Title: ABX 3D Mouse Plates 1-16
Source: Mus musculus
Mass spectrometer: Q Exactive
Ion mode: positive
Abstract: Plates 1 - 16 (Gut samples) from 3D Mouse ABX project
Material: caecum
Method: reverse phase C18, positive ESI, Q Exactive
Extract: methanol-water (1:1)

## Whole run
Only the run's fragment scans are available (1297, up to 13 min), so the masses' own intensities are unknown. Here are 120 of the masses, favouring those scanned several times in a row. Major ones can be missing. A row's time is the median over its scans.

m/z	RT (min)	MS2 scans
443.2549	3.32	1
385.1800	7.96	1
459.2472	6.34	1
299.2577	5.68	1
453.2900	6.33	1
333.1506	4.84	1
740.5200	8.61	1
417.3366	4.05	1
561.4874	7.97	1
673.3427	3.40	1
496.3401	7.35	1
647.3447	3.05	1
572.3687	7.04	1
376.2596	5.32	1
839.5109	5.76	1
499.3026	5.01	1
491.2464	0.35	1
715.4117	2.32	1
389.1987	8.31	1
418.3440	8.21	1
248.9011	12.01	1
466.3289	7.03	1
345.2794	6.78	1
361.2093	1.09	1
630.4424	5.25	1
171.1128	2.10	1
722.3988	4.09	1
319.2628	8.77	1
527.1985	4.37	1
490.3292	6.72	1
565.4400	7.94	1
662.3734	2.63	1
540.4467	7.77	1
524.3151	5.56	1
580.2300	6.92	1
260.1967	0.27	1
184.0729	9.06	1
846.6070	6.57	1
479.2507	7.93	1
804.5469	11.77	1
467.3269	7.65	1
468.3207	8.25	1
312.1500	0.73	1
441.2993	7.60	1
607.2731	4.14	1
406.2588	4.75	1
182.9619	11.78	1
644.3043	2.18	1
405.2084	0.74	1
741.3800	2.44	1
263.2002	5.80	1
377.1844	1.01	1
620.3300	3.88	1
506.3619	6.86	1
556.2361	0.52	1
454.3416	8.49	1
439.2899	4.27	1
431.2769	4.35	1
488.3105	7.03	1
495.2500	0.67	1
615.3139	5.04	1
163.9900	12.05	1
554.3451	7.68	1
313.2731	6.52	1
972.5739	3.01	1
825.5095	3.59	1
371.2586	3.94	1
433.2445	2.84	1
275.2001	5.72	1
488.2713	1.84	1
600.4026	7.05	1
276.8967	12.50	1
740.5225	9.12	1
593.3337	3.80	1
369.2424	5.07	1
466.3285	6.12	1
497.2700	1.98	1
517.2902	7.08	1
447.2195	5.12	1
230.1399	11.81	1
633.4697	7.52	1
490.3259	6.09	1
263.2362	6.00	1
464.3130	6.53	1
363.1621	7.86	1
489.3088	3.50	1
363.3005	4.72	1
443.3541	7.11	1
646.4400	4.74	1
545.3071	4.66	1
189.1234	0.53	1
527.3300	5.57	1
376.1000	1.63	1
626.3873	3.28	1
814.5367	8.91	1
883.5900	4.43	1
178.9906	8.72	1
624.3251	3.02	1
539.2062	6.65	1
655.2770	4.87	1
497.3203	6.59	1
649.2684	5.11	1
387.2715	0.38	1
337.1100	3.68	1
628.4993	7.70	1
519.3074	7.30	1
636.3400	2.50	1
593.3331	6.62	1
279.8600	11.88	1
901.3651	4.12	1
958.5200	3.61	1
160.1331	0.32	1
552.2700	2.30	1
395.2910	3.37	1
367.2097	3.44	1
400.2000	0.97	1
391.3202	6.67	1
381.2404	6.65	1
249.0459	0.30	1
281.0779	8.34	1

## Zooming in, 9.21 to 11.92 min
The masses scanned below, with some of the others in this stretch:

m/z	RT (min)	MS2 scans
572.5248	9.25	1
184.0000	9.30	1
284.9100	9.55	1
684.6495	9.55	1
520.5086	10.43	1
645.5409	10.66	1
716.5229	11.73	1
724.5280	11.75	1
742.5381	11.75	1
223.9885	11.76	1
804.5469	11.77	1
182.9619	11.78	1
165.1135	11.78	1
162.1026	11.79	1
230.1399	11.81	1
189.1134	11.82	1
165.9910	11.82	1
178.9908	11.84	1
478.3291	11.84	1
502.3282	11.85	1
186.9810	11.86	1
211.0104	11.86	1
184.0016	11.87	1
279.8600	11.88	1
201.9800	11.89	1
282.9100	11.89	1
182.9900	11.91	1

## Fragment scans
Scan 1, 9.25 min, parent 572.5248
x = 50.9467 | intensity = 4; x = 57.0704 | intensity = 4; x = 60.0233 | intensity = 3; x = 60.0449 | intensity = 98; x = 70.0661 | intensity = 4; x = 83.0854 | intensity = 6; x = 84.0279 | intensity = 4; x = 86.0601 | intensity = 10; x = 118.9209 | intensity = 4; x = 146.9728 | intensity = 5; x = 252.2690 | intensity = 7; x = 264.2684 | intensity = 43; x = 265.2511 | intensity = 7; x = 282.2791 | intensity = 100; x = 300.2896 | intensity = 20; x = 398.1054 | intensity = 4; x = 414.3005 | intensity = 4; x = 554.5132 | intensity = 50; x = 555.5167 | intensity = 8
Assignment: Likely formula C34H69NO5 ([M+H]+, ion C34H70NO5+). Estimated probability 0.97.
Annotated peaks:
- 60.0449 = C2H6NO+
- 70.0661 = C4H8N+
- 83.0854 = C6H11+
- 86.0601 = C4H8NO+
- 252.2690 = C17H34N+
- 264.2684 = C18H34N+
- 282.2791 = C18H36NO+
- 300.2896 = C18H38NO2+
- 554.5132 = C34H68NO4+ loss of H2O

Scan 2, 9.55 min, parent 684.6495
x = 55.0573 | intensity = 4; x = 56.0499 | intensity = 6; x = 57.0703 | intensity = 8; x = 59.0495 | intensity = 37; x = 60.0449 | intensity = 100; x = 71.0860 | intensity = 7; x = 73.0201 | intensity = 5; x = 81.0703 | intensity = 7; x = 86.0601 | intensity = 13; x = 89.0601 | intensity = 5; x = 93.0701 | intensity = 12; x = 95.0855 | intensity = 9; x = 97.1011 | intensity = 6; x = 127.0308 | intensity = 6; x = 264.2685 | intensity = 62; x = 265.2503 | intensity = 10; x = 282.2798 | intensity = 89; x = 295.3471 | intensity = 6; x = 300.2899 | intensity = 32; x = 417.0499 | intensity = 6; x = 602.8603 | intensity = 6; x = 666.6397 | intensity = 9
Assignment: Likely formula C42H85NO5 ([M+H]+, ion C42H86NO5+). Estimated probability 0.97.
Annotated peaks:
- 56.0499 = C3H6N+
- 57.0703 = C4H9+
- 59.0495 = C3H7O+
- 60.0449 = C2H6NO+
- 71.0860 = C5H11+
- 81.0703 = C6H9+
- 86.0601 = C4H8NO+
- 93.0701 = C7H9+
- 95.0855 = C7H11+
- 97.1011 = C7H13+
- 264.2685 = C18H34N+
- 282.2798 = C18H36NO+
- 300.2899 = C18H38NO2+
- 666.6397 = C42H84NO4+ loss of H2O

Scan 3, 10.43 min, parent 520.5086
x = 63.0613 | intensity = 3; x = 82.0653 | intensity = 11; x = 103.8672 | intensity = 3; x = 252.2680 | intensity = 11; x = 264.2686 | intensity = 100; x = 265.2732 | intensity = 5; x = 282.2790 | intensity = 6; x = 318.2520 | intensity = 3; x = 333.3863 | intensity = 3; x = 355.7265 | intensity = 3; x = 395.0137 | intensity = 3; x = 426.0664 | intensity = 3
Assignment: The fragments point to ceramide: Cer 18:1;O2/16:0, C34H67NO3, [M+H-H2O]+.
Annotated peaks:
- 82.0653 = C5H8N+
- 252.2680 = C17H34N+
- 264.2686 = C18H34N+
- 282.2790 = C18H36NO+

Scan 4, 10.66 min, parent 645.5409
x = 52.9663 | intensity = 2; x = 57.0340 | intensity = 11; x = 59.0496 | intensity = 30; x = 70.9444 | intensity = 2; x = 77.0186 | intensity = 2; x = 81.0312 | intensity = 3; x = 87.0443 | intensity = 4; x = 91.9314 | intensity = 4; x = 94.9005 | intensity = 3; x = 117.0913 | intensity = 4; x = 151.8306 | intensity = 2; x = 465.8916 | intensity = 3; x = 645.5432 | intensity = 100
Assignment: Candidate ion formulas, none certain: C36H73N2O7+ 0.24. Low-mass fragments fit 117.0913 C6H13O2+, 87.0443 C4H7O2+, 59.0496 C3H7O+, 57.0340 C3H5O+.

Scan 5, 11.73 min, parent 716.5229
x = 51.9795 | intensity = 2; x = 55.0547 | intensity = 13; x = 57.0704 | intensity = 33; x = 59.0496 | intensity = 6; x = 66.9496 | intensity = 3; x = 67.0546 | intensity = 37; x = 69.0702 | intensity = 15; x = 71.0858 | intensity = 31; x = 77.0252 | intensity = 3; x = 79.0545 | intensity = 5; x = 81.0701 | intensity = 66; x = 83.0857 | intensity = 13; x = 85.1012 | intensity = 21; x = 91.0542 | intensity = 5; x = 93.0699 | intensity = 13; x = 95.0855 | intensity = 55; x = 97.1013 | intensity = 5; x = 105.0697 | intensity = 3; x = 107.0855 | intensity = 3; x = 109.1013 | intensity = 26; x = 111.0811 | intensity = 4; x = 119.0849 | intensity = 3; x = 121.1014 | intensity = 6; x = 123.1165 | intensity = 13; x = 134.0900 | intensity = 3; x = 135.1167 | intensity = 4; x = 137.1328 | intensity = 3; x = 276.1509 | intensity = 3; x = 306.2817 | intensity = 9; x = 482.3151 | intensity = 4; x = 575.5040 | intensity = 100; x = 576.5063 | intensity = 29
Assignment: [M+H]+ of PE 34:2, C39H74NO8P (rule-based lipid annotation).
Annotated peaks:
- 55.0547 = C4H7+
- 57.0704 = C4H9+
- 59.0496 = C3H7O+
- 67.0546 = C5H7+
- 69.0702 = C5H9+
- 71.0858 = C5H11+
- 79.0545 = C6H7+
- 81.0701 = C6H9+
- 83.0857 = C6H11+
- 85.1012 = C6H13+
- 91.0542 = C7H7+
- 93.0699 = C7H9+
- 95.0855 = C7H11+
- 97.1013 = C7H13+
- 109.1013 = C8H13+
- 121.1014 = C9H13+
- 123.1165 = C9H15+
- 575.5040 = C37H67O4+ loss of C2H8NO4P

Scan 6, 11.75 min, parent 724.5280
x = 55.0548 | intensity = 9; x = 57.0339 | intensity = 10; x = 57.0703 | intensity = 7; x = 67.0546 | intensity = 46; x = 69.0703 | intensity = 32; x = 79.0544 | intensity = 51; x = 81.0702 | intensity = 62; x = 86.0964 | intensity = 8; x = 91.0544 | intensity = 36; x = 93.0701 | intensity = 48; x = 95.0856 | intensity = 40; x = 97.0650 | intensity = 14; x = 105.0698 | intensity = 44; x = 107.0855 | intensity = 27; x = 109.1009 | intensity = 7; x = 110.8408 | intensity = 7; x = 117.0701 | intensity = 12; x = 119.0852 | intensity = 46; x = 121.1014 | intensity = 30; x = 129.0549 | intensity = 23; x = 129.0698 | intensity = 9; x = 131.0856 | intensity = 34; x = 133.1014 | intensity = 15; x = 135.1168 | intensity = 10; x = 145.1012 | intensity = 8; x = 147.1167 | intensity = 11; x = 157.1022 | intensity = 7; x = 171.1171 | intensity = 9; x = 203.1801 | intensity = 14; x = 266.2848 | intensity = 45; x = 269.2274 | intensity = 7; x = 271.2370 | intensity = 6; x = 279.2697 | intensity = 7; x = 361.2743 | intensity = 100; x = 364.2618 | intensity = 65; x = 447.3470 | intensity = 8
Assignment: Ion formula C41H75NO7P+; adduct and structure open. Estimated probability 1.00. Likely class: Glycerophospholipids.
Annotated peaks:
- 55.0548 = C4H7+
- 57.0339 = C3H5O+
- 57.0703 = C4H9+
- 67.0546 = C5H7+
- 69.0703 = C5H9+
- 79.0544 = C6H7+
- 81.0702 = C6H9+
- 86.0964 = C5H12N+
- 91.0544 = C7H7+
- 93.0701 = C7H9+
- 95.0856 = C7H11+
- 97.0650 = C6H9O+
- 105.0698 = C8H9+
- 107.0855 = C8H11+
- 109.1009 = C8H13+
- 117.0701 = C9H9+
- 119.0852 = C9H11+
- 121.1014 = C9H13+
- 129.0549 = C6H9O3+
- 129.0698 = C10H9+
- 131.0856 = C10H11+
- 133.1014 = C10H13+
- 135.1168 = C10H15+
- 145.1012 = C11H13+
- 147.1167 = C11H15+
- 157.1022 = C12H13+
- 171.1171 = C13H15+
- 203.1801 = C15H23+
- 266.2848 = C18H36N+
- 269.2274 = C20H29+
- 361.2743 = C23H37O3+
- 364.2618 = C18H39NO4P+
- 447.3470 = C28H47O4+

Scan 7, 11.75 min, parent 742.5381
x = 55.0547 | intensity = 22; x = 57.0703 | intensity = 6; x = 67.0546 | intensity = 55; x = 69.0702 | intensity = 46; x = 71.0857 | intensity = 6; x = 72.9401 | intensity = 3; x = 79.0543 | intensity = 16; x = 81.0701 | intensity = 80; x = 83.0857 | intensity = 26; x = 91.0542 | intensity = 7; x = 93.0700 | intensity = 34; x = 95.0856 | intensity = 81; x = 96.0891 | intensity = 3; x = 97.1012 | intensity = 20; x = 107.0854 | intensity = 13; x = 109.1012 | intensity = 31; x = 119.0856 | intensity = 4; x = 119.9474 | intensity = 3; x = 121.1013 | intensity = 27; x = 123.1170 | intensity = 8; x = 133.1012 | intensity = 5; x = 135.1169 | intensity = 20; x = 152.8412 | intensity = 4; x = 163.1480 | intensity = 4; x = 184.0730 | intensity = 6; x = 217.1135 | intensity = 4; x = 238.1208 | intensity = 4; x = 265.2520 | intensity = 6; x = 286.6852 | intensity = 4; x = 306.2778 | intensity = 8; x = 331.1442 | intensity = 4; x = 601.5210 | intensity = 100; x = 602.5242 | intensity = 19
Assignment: Ion formula C41H77NO8P+; adduct and structure open. Estimated probability 1.00.
Annotated peaks:
- 55.0547 = C4H7+
- 57.0703 = C4H9+
- 67.0546 = C5H7+
- 69.0702 = C5H9+
- 71.0857 = C5H11+
- 79.0543 = C6H7+
- 81.0701 = C6H9+
- 83.0857 = C6H11+
- 91.0542 = C7H7+
- 93.0700 = C7H9+
- 95.0856 = C7H11+
- 97.1012 = C7H13+
- 107.0854 = C8H11+
- 109.1012 = C8H13+
- 119.0856 = C9H11+
- 121.1013 = C9H13+
- 123.1170 = C9H15+
- 133.1012 = C10H13+
- 135.1169 = C10H15+
- 184.0730 = C5H15NO4P+
- 238.1208 = C9H21NO4P+
- 265.2520 = C18H33O+
- 601.5210 = C39H69O4+ loss of C2H8NO4P

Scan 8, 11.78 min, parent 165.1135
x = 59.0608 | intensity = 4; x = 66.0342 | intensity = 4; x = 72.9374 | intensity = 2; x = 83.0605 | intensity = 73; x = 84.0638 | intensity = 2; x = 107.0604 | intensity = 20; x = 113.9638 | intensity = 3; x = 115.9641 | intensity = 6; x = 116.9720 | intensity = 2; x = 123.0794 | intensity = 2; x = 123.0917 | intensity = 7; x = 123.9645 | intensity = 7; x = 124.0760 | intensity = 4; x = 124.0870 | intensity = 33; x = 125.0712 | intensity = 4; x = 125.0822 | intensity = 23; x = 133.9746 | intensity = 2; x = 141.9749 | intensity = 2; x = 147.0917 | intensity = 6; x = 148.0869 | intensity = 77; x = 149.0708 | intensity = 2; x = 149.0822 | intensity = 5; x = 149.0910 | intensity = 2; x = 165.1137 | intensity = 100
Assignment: Ion formula C8H13N4+; adduct and structure open. Estimated probability 1.00.
Annotated peaks:
- 59.0608 = C2H7N2+ loss of C6H6N2
- 66.0342 = C4H4N+ loss of C4H9N3
- 83.0605 = C4H7N2+ loss of C4H6N2
- 107.0604 = C6H7N2+ loss of C2H6N2
- 123.0917 = C7H11N2+ loss of CH2N2
- 124.0870 = C6H10N3+ loss of C2H3N
- 125.0822 = C5H9N4+ loss of C3H4
- 148.0869 = C8H10N3+ loss of NH3
- 149.0822 = C7H9N4+ loss of CH4
- 165.1137 = C8H13N4+ precursor

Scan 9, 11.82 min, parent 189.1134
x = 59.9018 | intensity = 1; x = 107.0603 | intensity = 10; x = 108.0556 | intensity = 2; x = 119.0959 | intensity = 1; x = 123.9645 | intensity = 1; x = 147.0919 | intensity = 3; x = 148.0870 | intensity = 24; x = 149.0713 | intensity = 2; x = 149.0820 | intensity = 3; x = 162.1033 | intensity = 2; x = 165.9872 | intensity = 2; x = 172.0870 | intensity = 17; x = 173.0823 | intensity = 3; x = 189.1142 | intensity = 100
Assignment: Ion formula C10H13N4+; adduct and structure open. Estimated probability 1.00.
Annotated peaks:
- 107.0603 = C6H7N2+ loss of C4H6N2
- 108.0556 = C5H6N3+ loss of C5H7N
- 147.0919 = C9H11N2+ loss of CH2N2
- 148.0870 = C8H10N3+ loss of C2H3N
- 149.0820 = C7H9N4+ loss of C3H4
- 162.1033 = C9H12N3+ loss of HCN
- 172.0870 = C10H10N3+ loss of NH3
- 173.0823 = C9H9N4+ loss of CH4
- 189.1142 = C10H13N4+ precursor

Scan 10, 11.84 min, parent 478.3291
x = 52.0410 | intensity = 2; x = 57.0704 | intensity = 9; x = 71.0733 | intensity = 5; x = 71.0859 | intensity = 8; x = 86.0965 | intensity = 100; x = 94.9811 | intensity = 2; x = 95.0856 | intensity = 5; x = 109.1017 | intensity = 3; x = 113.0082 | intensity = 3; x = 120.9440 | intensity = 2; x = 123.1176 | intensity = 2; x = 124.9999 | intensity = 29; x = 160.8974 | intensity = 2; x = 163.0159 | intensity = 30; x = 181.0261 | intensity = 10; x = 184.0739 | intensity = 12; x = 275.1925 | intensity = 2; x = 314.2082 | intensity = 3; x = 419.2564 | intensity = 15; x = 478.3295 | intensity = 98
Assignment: Lipid LPC 16:0 (C24H50NO7P, [M+H-H2O]+); chains and positions are not fixed. Estimated probability 0.94.
Annotated peaks:
- 57.0704 = C4H9+
- 71.0859 = C5H11+
- 86.0965 = C5H12N+
- 95.0856 = C7H11+
- 124.9999 = C2H6O4P+
- 163.0159 = C5H8O4P+
- 181.0261 = C5H10O5P+
- 184.0739 = C5H15NO4P+
- 419.2564 = C21H40O6P+ loss of C3H9N
- 478.3295 = C24H49NO6P+ precursor

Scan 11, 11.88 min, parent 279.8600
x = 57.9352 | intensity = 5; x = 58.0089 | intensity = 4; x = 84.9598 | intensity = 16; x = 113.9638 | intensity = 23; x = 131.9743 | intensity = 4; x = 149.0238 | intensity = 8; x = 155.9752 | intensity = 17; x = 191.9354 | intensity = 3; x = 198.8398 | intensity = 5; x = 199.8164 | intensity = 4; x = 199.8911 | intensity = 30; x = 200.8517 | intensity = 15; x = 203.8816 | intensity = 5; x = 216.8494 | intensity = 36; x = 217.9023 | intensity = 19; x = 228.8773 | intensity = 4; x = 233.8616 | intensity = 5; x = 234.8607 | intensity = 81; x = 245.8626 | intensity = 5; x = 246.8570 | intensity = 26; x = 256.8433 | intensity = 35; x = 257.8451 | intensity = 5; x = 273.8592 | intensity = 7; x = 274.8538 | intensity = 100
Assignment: Likely inorganic or metal-containing ion. Estimated probability 0.80.

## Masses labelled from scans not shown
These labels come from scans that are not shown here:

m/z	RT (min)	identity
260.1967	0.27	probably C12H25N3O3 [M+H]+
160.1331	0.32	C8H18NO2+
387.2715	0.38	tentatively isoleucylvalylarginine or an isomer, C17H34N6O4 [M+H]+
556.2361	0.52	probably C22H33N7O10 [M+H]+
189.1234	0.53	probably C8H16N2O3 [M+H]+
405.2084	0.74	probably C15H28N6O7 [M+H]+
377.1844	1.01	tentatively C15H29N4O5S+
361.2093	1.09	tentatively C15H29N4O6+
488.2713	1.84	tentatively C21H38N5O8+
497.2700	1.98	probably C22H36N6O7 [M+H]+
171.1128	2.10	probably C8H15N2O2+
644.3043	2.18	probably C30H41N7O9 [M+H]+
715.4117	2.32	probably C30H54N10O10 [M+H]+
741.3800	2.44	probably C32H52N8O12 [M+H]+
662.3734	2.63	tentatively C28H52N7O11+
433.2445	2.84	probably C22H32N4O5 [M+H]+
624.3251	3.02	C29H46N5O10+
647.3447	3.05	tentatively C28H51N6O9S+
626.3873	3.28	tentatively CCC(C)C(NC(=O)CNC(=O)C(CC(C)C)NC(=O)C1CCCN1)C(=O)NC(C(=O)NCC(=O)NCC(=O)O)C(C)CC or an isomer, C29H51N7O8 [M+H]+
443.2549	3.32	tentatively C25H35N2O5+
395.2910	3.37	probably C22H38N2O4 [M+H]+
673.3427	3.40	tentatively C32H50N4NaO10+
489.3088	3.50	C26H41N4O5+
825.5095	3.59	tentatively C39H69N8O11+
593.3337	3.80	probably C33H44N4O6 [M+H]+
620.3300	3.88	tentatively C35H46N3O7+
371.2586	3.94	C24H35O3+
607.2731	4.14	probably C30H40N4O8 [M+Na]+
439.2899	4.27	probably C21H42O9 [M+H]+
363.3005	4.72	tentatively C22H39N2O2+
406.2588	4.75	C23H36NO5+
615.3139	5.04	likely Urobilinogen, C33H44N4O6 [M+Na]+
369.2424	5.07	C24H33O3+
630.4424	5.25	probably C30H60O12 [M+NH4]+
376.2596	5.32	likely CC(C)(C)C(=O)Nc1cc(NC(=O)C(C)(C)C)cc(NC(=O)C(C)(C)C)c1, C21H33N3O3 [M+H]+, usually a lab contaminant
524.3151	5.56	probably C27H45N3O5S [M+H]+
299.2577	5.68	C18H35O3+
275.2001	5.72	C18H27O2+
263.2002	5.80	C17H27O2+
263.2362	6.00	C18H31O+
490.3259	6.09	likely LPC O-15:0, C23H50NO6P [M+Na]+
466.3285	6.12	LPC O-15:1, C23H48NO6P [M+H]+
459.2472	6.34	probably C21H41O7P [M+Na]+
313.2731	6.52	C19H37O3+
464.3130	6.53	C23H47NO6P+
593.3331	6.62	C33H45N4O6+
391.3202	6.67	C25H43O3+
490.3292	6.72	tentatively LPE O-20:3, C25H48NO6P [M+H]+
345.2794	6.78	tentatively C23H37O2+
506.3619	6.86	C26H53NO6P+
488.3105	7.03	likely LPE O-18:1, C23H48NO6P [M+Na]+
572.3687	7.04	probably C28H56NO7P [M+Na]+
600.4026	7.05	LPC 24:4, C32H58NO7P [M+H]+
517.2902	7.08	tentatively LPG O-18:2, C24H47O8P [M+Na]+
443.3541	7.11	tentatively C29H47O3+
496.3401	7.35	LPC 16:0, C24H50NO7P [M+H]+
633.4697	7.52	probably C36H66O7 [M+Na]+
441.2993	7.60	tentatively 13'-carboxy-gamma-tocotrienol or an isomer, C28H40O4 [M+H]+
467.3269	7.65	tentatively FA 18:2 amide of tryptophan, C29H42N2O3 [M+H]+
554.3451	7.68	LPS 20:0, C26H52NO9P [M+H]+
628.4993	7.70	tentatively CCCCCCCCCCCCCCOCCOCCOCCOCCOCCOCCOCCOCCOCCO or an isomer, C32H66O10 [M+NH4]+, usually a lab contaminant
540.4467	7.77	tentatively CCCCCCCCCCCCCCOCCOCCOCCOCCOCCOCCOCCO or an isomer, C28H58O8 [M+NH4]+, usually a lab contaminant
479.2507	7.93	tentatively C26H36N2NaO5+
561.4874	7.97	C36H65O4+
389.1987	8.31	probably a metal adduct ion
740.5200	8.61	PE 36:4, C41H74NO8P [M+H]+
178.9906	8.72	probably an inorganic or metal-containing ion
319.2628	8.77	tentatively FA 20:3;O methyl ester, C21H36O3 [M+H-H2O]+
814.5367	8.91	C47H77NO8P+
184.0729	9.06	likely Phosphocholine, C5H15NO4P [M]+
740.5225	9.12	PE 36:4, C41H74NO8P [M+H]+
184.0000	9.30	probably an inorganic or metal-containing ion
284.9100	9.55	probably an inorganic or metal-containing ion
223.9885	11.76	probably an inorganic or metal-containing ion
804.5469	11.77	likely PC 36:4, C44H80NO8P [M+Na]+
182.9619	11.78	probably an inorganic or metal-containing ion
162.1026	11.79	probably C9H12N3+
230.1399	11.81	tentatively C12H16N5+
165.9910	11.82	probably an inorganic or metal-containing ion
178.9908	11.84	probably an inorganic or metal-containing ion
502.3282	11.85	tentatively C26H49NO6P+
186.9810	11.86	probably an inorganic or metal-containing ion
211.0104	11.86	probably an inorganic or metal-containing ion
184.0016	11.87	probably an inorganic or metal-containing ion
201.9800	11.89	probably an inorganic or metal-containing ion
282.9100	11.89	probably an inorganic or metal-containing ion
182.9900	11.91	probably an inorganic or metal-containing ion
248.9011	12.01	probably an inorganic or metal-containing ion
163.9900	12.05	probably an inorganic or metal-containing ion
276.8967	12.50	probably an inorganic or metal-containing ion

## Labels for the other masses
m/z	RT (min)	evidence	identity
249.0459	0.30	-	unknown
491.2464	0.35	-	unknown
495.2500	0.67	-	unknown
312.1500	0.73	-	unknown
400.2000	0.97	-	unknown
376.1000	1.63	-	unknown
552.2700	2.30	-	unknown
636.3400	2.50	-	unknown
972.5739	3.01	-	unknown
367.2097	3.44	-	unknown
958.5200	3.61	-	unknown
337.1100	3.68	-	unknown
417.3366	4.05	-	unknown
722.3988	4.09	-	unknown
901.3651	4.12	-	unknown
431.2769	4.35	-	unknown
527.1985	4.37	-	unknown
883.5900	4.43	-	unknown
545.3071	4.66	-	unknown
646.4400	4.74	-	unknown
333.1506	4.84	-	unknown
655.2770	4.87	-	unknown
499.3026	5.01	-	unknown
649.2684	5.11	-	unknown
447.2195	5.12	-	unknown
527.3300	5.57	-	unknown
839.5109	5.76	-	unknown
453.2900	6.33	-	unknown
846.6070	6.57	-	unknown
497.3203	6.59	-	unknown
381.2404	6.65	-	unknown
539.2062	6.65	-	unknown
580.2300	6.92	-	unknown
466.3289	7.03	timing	probably [M+H]+ of the molecule that gives 488.3105 (likely LPE O-18:1)
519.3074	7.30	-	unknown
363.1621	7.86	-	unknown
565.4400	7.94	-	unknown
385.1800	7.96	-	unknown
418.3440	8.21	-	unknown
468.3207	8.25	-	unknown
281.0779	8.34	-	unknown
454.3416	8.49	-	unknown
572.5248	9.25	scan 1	probably C34H69NO5 [M+H]+
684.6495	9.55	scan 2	probably C42H85NO5 [M+H]+
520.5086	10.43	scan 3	Cer 18:1;O2/16:0, C34H67NO3 [M+H-H2O]+
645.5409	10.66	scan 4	unknown
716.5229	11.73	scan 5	PE 34:2, C39H74NO8P [M+H]+
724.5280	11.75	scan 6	C41H75NO7P+
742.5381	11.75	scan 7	C41H77NO8P+
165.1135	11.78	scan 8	C8H13N4+
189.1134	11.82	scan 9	C10H13N4+
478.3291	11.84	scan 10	LPC 16:0, C24H50NO7P [M+H-H2O]+
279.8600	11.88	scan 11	probably an inorganic or metal-containing ion

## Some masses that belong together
- At 7.03 min, 2 masses probably come from one molecule, likely LPE O-18:1 (C23H48NO6P): 488.3105 [M+Na]+ and 466.3289 [M+H]+.